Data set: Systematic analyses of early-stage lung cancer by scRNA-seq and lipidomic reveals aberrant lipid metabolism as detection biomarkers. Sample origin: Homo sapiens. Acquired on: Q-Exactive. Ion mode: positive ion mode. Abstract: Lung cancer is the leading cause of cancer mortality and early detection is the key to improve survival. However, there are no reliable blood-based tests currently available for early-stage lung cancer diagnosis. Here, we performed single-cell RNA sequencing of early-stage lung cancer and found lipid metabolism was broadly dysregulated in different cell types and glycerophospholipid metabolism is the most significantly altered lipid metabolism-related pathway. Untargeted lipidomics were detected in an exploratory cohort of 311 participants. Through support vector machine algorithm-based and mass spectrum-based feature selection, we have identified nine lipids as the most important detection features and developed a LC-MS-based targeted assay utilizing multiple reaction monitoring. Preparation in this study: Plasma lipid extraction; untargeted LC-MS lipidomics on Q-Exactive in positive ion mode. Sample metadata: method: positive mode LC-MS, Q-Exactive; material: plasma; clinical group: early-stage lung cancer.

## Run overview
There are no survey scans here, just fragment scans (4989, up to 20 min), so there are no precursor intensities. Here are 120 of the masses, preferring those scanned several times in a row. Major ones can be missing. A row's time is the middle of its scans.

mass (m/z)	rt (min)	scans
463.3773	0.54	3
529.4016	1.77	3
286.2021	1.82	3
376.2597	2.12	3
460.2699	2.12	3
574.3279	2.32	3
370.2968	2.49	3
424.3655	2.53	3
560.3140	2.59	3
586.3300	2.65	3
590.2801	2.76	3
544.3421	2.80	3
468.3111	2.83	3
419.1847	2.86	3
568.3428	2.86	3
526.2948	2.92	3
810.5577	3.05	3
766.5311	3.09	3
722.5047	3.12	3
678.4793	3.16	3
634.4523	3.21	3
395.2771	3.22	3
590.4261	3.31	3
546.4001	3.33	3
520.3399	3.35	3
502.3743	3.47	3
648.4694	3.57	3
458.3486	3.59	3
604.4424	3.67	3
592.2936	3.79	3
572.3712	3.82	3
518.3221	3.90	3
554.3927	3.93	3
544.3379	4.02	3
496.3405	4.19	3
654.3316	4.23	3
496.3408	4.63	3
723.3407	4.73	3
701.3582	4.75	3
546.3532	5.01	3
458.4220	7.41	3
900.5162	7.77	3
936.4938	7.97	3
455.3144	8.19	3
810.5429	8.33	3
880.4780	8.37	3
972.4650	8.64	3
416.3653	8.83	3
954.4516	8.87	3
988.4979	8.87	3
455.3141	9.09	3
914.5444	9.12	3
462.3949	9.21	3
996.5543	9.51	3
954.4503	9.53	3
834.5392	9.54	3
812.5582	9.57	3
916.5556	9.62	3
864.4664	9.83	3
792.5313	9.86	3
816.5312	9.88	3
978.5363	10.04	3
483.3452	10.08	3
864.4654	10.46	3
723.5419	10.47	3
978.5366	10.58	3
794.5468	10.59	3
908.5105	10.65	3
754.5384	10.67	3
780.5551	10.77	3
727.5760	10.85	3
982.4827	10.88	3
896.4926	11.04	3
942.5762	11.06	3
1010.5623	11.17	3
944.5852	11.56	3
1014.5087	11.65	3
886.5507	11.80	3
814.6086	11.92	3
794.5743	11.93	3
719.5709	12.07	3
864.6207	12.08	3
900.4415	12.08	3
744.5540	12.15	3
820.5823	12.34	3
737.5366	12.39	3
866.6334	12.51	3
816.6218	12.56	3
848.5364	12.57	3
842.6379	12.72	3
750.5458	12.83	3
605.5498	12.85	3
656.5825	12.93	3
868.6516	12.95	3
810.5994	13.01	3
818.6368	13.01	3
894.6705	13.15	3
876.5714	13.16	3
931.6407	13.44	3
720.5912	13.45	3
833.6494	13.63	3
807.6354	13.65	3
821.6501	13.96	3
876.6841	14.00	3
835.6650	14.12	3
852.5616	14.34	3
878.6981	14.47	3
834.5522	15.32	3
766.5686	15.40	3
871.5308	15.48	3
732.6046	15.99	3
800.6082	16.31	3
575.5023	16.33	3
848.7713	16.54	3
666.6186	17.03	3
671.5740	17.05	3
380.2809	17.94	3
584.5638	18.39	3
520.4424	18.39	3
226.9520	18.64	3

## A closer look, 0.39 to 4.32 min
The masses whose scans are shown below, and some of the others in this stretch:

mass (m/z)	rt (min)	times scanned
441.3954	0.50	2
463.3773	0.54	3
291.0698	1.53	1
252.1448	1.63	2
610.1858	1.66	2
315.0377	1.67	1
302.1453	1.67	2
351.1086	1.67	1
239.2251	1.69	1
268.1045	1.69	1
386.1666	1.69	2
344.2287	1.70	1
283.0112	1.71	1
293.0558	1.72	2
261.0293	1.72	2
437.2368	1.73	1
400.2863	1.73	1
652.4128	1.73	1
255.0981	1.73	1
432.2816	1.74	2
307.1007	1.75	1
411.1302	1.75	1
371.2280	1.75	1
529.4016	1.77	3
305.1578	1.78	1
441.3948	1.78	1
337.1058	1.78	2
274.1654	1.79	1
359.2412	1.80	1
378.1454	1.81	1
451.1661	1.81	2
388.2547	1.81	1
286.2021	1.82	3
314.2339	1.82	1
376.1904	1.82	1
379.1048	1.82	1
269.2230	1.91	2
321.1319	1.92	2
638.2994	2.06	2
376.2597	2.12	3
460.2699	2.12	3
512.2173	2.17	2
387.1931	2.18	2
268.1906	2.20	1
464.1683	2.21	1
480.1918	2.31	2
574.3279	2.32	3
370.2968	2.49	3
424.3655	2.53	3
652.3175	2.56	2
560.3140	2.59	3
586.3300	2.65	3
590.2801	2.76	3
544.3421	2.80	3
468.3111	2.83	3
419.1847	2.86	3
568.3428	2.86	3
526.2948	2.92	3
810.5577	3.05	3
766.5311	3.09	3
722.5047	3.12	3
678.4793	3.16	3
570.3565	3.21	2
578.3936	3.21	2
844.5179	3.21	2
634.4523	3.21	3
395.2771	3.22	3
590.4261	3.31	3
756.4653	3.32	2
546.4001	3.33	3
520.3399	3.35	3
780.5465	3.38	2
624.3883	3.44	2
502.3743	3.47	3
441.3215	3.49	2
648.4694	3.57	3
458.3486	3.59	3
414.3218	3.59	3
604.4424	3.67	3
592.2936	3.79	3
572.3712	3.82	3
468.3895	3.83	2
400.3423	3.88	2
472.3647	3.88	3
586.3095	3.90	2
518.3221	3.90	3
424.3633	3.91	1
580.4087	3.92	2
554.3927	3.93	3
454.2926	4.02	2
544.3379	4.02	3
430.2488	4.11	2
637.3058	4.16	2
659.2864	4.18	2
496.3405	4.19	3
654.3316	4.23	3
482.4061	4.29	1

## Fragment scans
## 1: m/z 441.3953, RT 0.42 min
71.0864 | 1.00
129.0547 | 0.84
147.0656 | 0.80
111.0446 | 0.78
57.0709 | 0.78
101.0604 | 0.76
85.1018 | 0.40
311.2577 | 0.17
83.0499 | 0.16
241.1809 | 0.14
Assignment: Ion C27H53O4+, likely [M+H]+ of C27H52O4; structure open. Estimated probability 0.89.
Chance of each structure for C27H52O4 [M+H]+: CCCCCCCCCCCCCOC(=O)CCCCC(=O)OCCCCCCCC (in silico): 14% | other: 86%
Fragment ions: 57.0709 C4H9+ | 71.0864 C5H11+ | 83.0499 C5H7O+ | 85.1018 C6H13+ | 101.0604 C5H9O2+ | 111.0446 C6H7O2+ | 129.0547 C6H9O3+ | 147.0656 C6H11O4+ | 241.1809 C14H25O3+ | 311.2577 C19H35O3+ (C8H18O lost)

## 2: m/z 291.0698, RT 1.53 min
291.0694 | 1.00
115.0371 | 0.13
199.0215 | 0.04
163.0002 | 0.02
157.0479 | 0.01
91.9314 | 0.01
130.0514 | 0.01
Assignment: Ion C9H16NaO9+, likely [M+Na]+ of C9H16O9; structure open. Estimated probability 0.99.
Chance of each structure for C9H16O9 [M+Na]+: O=C(O)C1OC(OCC(O)CO)C(O)C(O)C1O (in silico): 9% | O=C(O)C1OC(OC(CO)CO)C(O)C(O)C1O (in silico): 8% | other: 83%
Fragment ions: 115.0371 C3H8NaO3+ (C6H8O6 lost) | 157.0479 C5H10NaO4+ (C4H6O5 lost) | 199.0215 C6H8NaO6+ (C3H8O3 lost) | 291.0694 C9H16NaO9+ precursor

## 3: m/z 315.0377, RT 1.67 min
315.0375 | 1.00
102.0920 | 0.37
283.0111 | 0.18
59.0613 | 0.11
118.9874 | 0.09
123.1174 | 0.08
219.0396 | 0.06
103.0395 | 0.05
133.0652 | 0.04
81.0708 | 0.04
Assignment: Best ion formula, uncertain: C7H18NaO8P2+.

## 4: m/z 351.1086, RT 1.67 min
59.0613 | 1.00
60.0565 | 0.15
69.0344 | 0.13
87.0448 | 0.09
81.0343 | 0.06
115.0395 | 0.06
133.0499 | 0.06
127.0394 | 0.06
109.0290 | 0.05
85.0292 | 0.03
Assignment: Candidate ion formulas, none certain: C18H15N4O4+ 0.23. Low-mass fragments fit 115.0395 C5H7O3+, 87.0448 C4H7O2+, 69.0344 C4H5O+, 59.0613 C2H7N2+.

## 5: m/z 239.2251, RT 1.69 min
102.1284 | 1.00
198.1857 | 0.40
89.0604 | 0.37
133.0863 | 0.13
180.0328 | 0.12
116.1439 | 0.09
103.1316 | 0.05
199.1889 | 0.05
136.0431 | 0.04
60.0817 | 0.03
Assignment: Low-mass fragments fit 116.1439 C7H18N+, 102.1284 C6H16N+.

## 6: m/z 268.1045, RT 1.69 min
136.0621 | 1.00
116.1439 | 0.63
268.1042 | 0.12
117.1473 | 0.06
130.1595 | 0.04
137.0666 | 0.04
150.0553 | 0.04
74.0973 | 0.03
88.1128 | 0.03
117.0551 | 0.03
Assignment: [M+H]+ of C10H13N5O4; probably Adenosine, Nc1ncnc2c1ncn2C1OC(CO)C(O)C1O or a near isomer. Estimated probability 0.75. Likely class: Purine nucleosides.
Chance of each structure for C10H13N5O4 [M+H]+: Adenosine, Nc1ncnc2c1ncn2C1OC(CO)C(O)C1O: 38% | other: 62%
Fragment ions: 136.0621 C5H6N5+ (C5H8O4 lost) | 268.1042 C10H14N5O4+ precursor

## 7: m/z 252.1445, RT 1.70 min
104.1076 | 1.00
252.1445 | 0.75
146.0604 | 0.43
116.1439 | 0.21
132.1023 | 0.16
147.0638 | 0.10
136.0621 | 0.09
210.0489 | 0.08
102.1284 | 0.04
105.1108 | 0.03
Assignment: Ion C10H22NO6+, likely [M]+ of C10H22NO6; structure open. This scan alone may not settle the call. Estimated probability 0.73.
Chance of each structure for C10H22NO6 [M]+: C[N+](C)(C)CCOC(=O)C(O)C(O)C(O)CO (in silico): 14% | other: 86%
Fragment ions: 102.1284 C6H16N+ (C4H6O6 lost) | 104.1076 C5H14NO+ (C5H8O5 lost) | 116.1439 C7H18N+ (C3H4O6 lost) | 132.1023 C6H14NO2+ (C4H8O4 lost) | 136.0621 C4H10NO4+ (C6H12O2 lost) | 252.1445 C10H22NO6+ precursor

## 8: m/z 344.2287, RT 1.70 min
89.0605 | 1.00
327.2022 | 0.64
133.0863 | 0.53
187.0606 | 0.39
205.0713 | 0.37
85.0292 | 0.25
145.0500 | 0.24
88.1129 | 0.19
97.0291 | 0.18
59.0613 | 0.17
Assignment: [M+NH4]+ of C14H30O8; best candidate, uncertain: heptaethylene glycol, OCCOCCOCCOCCOCCOCCOCCO. Estimated probability 0.56.
Chance of each structure for C14H30O8 [M+NH4]+: heptaethylene glycol, OCCOCCOCCOCCOCCOCCOCCO: 56% | other: 44%
Fragment ions: 85.0292 C4H5O2+ | 89.0605 C4H9O2+ | 97.0291 C5H5O2+ | 133.0863 C6H13O3+ | 145.0500 C6H9O4+ | 187.0606 C8H11O5+ | 327.2022 C14H31O8+ (NH3 lost)

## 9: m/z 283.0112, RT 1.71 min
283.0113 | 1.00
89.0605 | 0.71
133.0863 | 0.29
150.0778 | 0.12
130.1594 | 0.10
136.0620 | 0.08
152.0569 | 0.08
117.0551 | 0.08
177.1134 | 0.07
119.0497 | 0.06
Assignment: Low-mass fragments fit 117.0551 C5H9O3+, 89.0605 C4H9O2+. Commonly read as 89.0605 (polyethylene glycol unit), though other structures fit.

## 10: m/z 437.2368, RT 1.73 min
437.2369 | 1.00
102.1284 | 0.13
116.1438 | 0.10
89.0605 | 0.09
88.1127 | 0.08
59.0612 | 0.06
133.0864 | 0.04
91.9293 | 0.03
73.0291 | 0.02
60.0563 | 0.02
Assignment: Low-mass fragments fit 116.1438 C7H18N+, 102.1284 C6H16N+, 89.0605 C4H9O2+, 88.1127 C5H14N+, 73.0291 C3H5O2+, 59.0612 C2H7N2+. Commonly read as 89.0605 (polyethylene glycol unit), though other structures fit.

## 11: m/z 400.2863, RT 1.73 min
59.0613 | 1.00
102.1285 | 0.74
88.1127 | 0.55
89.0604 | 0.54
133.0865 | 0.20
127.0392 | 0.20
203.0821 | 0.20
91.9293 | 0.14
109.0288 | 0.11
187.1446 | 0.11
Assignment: Low-mass fragments fit 102.1285 C6H16N+, 89.0604 C4H9O2+, 88.1127 C5H14N+, 59.0613 C2H7N2+. Commonly read as 89.0604 (polyethylene glycol unit), though other structures fit.

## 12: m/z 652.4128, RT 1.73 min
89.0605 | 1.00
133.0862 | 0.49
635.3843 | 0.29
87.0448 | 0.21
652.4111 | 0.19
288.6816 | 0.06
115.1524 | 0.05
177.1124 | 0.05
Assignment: [M+NH4]+ of C28H58O15, probably HO-PEG14-OH, OCCOCCOCCOCCOCCOCCOCCOCCOCCOCCOCCOCCOCCOCCO. Estimated probability 0.84. Likely class: Organooxygen compounds.
Chance of each structure for C28H58O15 [M+NH4]+: HO-PEG14-OH, OCCOCCOCCOCCOCCOCCOCCOCCOCCOCCOCCOCCOCCOCCO: 84% | other: 16%
Fragment ions: 87.0448 C4H7O2+ | 89.0605 C4H9O2+ (*CCOCCO) | 133.0862 C6H13O3+ (*CCOCCOCCO) | 177.1124 C8H17O4+ (*CCOCCOCCOCCO) | 635.3843 C28H59O15+ (NH3 lost) | 652.4111 C28H62NO15+ precursor

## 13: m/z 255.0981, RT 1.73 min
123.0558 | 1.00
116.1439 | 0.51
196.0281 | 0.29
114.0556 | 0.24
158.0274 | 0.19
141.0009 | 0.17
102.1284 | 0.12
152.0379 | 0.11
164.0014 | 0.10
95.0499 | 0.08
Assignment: [M]+ of C11H15N2O5; best candidate, uncertain: Nicotinamide riboside, NC(=O)c1ccc[n+](C2OC(CO)C(O)C2O)c1.

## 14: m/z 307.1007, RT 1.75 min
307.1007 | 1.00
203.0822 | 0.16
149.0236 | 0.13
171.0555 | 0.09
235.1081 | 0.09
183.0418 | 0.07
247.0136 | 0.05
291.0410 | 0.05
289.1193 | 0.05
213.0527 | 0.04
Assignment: Likely metal adduct ion. Estimated probability 0.56.

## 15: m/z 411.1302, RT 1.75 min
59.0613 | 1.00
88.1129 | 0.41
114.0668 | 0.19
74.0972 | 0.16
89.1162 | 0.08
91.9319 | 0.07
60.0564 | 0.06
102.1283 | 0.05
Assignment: Candidate ion formulas, none certain: C20H19N4O6+ 0.14. Low-mass fragments fit 102.1283 C6H16N+, 88.1129 C5H14N+, 74.0972 C4H12N+, 59.0613 C2H7N2+.

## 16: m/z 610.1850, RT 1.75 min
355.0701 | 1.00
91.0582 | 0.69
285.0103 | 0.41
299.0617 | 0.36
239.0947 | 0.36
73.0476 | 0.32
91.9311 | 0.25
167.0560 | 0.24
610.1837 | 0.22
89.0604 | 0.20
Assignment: Likely siloxane background ion. Estimated probability 0.95.

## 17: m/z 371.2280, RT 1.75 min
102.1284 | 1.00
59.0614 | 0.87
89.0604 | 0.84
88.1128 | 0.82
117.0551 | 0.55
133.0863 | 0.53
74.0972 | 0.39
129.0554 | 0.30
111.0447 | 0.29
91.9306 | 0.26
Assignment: Best ion formula, uncertain: C16H35O9+. Estimated probability 0.68.
Fragment ions: 89.0604 C4H9O2+ | 111.0447 C6H7O2+ | 117.0551 C5H9O3+ | 129.0554 C6H9O3+ | 133.0863 C6H13O3+

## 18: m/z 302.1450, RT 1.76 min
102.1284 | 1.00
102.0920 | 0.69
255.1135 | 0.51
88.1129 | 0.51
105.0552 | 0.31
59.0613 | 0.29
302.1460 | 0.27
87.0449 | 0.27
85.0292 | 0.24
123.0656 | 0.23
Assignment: Best ion formula, uncertain: C10H24NO9+. This scan alone may not settle the call. Estimated probability 0.88.
Fragment ions: 85.0292 C4H5O2+ | 87.0449 C4H7O2+ | 105.0552 C4H9O3+ (C6H15NO6 lost) | 123.0656 C4H11O4+ (C6H13NO5 lost) | 302.1460 C10H24NO9+ precursor

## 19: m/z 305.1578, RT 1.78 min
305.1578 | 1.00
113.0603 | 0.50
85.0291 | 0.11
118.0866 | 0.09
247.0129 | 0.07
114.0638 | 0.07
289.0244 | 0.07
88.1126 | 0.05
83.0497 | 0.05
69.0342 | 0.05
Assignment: [M+Na]+ of C12H26O7, probably Hexaethylene glycol, OCCOCCOCCOCCOCCOCCO. Estimated probability 0.77. Likely class: Organooxygen compounds. This ion alone may not settle the call.
Fragment ions: 69.0342 C4H5O+ | 83.0497 C5H7O+ | 85.0291 C4H5O2+ | 113.0603 C6H9O2+ | 305.1578 C12H26NaO7+ precursor

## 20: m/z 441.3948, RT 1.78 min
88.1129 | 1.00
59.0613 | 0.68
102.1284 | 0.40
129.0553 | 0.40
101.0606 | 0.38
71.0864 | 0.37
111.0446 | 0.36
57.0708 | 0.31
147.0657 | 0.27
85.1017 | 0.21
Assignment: Ion C27H53O4+, likely [M+H]+ of C27H52O4; structure open. Estimated probability 0.87. Likely class: Fatty Acyls.
Chance of each structure for C27H52O4 [M+H]+: CCCCCCCCCCCCCOC(=O)CCCCC(=O)OCCCCCCCC (in silico): 14% | other: 86%
Fragment ions: 57.0708 C4H9+ | 71.0864 C5H11+ | 85.1017 C6H13+ | 101.0606 C5H9O2+ | 111.0446 C6H7O2+ | 129.0553 C6H9O3+ | 147.0657 C6H11O4+

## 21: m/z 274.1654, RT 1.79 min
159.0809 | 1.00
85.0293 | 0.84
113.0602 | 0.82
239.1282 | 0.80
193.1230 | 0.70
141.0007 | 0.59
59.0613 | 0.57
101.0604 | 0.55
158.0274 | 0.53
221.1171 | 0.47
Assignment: Best ion formula, uncertain: C13H24NO5+. Estimated probability 0.78.
Fragment ions: 85.0293 C4H5O2+ (C9H19NO3 lost) | 101.0604 C5H9O2+ (C8H15NO3 lost) | 113.0602 C6H9O2+ (C7H15NO3 lost) | 159.0809 C11H11O+ | 193.1230 C12H17O2+ | 221.1171 C13H17O3+ (2 H2O + NH3 lost) | 239.1282 C13H19O4+ (H2O + NH3 lost)

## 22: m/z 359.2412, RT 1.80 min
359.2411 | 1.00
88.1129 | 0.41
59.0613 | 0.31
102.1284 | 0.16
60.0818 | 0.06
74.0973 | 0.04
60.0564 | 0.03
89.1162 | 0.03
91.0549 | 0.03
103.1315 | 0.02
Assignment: The ion is C17H36NaO6+. This ion alone may not settle the call.

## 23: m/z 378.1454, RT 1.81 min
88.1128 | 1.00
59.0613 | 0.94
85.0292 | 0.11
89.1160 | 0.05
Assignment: Candidate ion formulas, none certain: C21H20N3O4+ 0.60. The first would be C21H19N3O4 as [M+H]+. If C21H20N3O4+: peaks explained: 85.0292 C4H5O2+, 59.0613 C2H7N2+.

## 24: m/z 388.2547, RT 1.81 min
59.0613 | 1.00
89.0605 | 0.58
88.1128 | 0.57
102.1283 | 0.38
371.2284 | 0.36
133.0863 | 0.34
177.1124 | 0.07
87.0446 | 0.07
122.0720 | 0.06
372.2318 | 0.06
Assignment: The ion is C16H38NO9+. Estimated probability 0.90.
Fragment ions: 87.0446 C4H7O2+ | 89.0605 C4H9O2+ | 133.0863 C6H13O3+ | 177.1124 C8H17O4+ | 371.2284 C16H35O9+ (NH3 lost)

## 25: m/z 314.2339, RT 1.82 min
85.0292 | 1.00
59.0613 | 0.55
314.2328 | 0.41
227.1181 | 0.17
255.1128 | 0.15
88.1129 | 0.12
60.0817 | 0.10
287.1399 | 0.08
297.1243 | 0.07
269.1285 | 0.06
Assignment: The ion is C17H32NO4+. Estimated probability 1.00. Likely class: Fatty Acyls.
Fragment ions: 60.0817 C3H10N+ | 85.0292 C4H5O2+ | 88.1129 C5H14N+ | 314.2328 C17H32NO4+ precursor

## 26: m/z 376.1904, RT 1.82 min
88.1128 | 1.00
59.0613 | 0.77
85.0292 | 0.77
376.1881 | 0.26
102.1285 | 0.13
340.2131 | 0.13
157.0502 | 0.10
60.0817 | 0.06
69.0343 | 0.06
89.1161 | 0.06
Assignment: Candidate ion formulas, none certain: C16H30N3O5S+ 0.13. Low-mass fragments fit 102.1285 C6H16N+, 88.1128 C5H14N+, 85.0292 C4H5O2+, 60.0817 C3H10N+, 59.0613 C2H7N2+. Commonly read as 85.0292 (the acylcarnitine marker), though other structures fit.

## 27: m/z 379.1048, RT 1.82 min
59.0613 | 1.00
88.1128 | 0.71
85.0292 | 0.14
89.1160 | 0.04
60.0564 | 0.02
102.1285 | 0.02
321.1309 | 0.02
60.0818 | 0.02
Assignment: Candidate ion formulas, none certain: C19H15N4O5+ 0.08. Low-mass fragments fit 88.1128 C5H14N+, 85.0292 C4H5O2+, 59.0613 C2H7N2+.

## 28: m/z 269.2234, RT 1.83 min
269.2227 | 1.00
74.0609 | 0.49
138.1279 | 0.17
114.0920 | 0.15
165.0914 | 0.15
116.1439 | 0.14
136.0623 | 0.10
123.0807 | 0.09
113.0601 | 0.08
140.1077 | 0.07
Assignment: Candidate ion formulas, none certain: C15H29N2O2+ 0.17. Low-mass fragments fit 138.1279 C9H16N+, 116.1439 C7H18N+, 74.0609 C3H8NO+.

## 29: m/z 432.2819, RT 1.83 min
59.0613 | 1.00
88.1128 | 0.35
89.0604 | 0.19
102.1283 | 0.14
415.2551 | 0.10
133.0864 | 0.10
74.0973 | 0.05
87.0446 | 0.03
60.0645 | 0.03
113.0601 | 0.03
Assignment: Best ion formula, uncertain: C18H42NO10+. This scan alone may not settle the call. Some main peaks are unassigned, so the spectrum may be mixed.

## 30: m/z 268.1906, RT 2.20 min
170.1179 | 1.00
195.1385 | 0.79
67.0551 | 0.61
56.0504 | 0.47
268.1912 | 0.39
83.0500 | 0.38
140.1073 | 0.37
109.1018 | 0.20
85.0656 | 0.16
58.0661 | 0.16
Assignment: Ion C15H26NO3+, likely [M+H]+ of C15H25NO3; structure open. Estimated probability 0.91.
Fragment ions: 56.0504 C3H6N+ | 58.0661 C3H8N+ | 67.0551 C5H7+ | 83.0500 C5H7O+ (C10H19NO2 lost) | 85.0656 C5H9O+ (C10H17NO2 lost) | 109.1018 C8H13+ (C7H13NO3 lost) | 140.1073 C8H14NO+ (C7H12O2 lost) | 170.1179 C9H16NO2+ (C6H10O lost) | 195.1385 C12H19O2+ (C3H7NO lost) | 268.1912 C15H26NO3+ precursor

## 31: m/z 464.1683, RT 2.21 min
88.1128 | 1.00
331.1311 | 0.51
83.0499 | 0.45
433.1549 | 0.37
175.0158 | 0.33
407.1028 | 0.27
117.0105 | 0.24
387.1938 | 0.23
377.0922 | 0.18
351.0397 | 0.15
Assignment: Best ion formula, uncertain: C20H33O8P2+. What was isolated is the M+1 isotope of that ion. Estimated probability 0.60.

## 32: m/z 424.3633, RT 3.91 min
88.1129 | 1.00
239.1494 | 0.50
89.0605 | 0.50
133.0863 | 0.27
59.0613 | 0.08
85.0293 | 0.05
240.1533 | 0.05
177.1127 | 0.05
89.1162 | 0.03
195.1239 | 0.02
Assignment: The ion is C22H50NO6+. Estimated probability 0.98. Likely class: Organooxygen compounds.
Fragment ions: 85.0293 C4H5O2+ | 239.1494 C10H23O6+ (C12H27N lost)

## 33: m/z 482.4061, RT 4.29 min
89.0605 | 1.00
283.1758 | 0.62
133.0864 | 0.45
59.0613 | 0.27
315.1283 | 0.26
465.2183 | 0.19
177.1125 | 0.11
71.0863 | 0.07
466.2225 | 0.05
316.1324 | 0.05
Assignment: Ion C25H56NO7+, likely [M+NH4]+ of C25H52O7; structure open. Estimated probability 0.93. Likely class: Organooxygen compounds.
Chance of each structure for C25H52O7 [M+NH4]+: CCCCCCCCCCCCCOCCOCCOCCOCCOCCOCCO: 50% | other: 50%
Fragment ions: 71.0863 C5H11+ | 283.1758 C12H27O7+ (C13H29N lost)

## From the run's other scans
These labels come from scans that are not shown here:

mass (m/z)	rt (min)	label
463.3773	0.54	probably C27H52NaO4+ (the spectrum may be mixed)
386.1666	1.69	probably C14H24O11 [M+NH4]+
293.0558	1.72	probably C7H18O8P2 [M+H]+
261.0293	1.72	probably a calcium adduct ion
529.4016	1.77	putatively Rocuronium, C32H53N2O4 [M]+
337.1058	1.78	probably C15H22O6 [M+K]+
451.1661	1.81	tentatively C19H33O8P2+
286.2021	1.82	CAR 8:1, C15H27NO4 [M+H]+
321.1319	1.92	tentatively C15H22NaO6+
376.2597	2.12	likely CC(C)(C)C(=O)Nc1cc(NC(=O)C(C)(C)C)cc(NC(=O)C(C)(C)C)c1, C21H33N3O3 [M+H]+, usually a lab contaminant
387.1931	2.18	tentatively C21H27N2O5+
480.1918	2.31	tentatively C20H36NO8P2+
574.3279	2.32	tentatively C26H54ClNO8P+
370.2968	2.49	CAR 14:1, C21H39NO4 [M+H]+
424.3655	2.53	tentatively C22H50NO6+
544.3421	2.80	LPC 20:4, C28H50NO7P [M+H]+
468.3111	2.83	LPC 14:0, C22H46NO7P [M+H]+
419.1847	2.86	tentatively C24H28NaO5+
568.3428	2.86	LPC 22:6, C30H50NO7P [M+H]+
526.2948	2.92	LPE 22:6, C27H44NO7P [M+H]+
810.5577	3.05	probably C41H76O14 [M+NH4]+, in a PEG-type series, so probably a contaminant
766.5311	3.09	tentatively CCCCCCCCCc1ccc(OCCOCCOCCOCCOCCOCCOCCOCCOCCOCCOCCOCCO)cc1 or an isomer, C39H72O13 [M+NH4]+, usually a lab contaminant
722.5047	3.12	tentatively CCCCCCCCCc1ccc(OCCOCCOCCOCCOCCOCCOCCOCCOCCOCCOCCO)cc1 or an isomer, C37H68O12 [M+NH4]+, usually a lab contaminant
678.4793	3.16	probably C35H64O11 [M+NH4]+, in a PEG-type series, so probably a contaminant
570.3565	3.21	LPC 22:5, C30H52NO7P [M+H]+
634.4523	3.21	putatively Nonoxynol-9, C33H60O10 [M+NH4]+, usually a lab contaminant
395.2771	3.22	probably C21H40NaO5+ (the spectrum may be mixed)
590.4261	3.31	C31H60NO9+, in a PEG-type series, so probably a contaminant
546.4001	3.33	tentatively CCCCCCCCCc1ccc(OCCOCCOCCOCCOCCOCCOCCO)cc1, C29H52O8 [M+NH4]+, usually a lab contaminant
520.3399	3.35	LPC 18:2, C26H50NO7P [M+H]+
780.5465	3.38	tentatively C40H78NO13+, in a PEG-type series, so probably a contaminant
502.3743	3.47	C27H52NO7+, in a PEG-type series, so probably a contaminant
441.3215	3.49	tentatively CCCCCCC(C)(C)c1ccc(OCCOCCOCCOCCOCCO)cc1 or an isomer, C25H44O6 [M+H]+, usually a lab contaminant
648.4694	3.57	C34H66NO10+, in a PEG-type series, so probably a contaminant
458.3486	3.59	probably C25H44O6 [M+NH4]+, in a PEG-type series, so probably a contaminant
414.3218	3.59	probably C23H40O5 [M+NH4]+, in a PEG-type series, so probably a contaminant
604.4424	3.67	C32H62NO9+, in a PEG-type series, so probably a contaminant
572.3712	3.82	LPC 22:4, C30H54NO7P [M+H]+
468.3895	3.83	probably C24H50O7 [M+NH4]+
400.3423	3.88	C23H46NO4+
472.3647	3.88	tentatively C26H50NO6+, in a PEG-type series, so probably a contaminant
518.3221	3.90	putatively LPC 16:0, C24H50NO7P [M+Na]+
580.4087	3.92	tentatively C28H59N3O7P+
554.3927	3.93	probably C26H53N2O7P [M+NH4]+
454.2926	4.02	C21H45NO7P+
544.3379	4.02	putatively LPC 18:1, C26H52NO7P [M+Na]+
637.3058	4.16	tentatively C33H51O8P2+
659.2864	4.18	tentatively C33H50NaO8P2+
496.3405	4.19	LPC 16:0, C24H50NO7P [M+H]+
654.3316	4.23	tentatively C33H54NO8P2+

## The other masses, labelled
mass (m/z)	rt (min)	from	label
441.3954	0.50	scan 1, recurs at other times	probably C27H52O4 [M+H]+ (perhaps background, or a peak's tail)
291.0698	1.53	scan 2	probably C9H16O9 [M+Na]+
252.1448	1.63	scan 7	probably C10H22NO6 [M]+
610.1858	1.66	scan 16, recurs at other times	probably a siloxane background ion (perhaps background, or a peak's tail)
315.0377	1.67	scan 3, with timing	probably [M+Na]+ of the molecule that gives 293.0558 (C7H18O8P2)
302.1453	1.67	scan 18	tentatively C10H24NO9+
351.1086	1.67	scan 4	not assigned
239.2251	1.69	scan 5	not assigned
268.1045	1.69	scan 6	likely Adenosine or an isomer, C10H13N5O4 [M+H]+
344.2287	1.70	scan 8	tentatively heptaethylene glycol, C14H30O8 [M+NH4]+, usually a lab contaminant
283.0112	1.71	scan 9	not assigned
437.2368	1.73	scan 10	not assigned
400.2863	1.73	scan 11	not assigned
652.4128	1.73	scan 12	likely HO-PEG14-OH, C28H58O15 [M+NH4]+, usually a lab contaminant
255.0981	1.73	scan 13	tentatively Nicotinamide riboside, C11H15N2O5 [M]+
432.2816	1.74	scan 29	tentatively C18H42NO10+ (the spectrum may be mixed)
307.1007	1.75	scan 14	probably a metal adduct ion
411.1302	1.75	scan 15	not assigned
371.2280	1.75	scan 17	tentatively C16H35O9+
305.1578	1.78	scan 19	likely Hexaethylene glycol, C12H26O7 [M+Na]+, usually a lab contaminant
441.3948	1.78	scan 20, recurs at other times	probably C27H52O4 [M+H]+ (perhaps background, or a peak's tail)
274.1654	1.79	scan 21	tentatively C13H24NO5+
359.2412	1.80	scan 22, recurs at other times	probably C17H36NaO6+ (perhaps background, or a peak's tail)
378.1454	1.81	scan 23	not assigned
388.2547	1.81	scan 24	C16H38NO9+
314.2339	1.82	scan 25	C17H32NO4+
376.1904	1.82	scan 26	not assigned
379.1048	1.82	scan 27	not assigned
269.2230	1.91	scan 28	not assigned
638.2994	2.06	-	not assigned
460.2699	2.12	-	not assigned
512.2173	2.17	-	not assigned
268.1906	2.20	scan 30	probably C15H25NO3 [M+H]+
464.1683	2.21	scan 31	perhaps an isotope peak of C20H33O8P2+
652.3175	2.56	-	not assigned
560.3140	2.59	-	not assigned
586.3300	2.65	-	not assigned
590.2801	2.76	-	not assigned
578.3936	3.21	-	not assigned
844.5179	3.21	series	probably a PEG-type polymer or detergent, in a series with steps of C2H4O
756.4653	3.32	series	probably a PEG-type polymer or detergent, in a series with steps of C2H4O
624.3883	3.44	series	probably a PEG-type polymer or detergent, in a series with steps of C2H4O
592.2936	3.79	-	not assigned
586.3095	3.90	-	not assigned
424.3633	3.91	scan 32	C22H50NO6+
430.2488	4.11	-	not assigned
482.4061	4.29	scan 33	probably C25H52O7 [M+NH4]+

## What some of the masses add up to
- At 1.72 min, 2 masses probably come from one molecule, C7H18O8P2: 293.0558 [M+H]+ and 315.0377 [M+Na]+.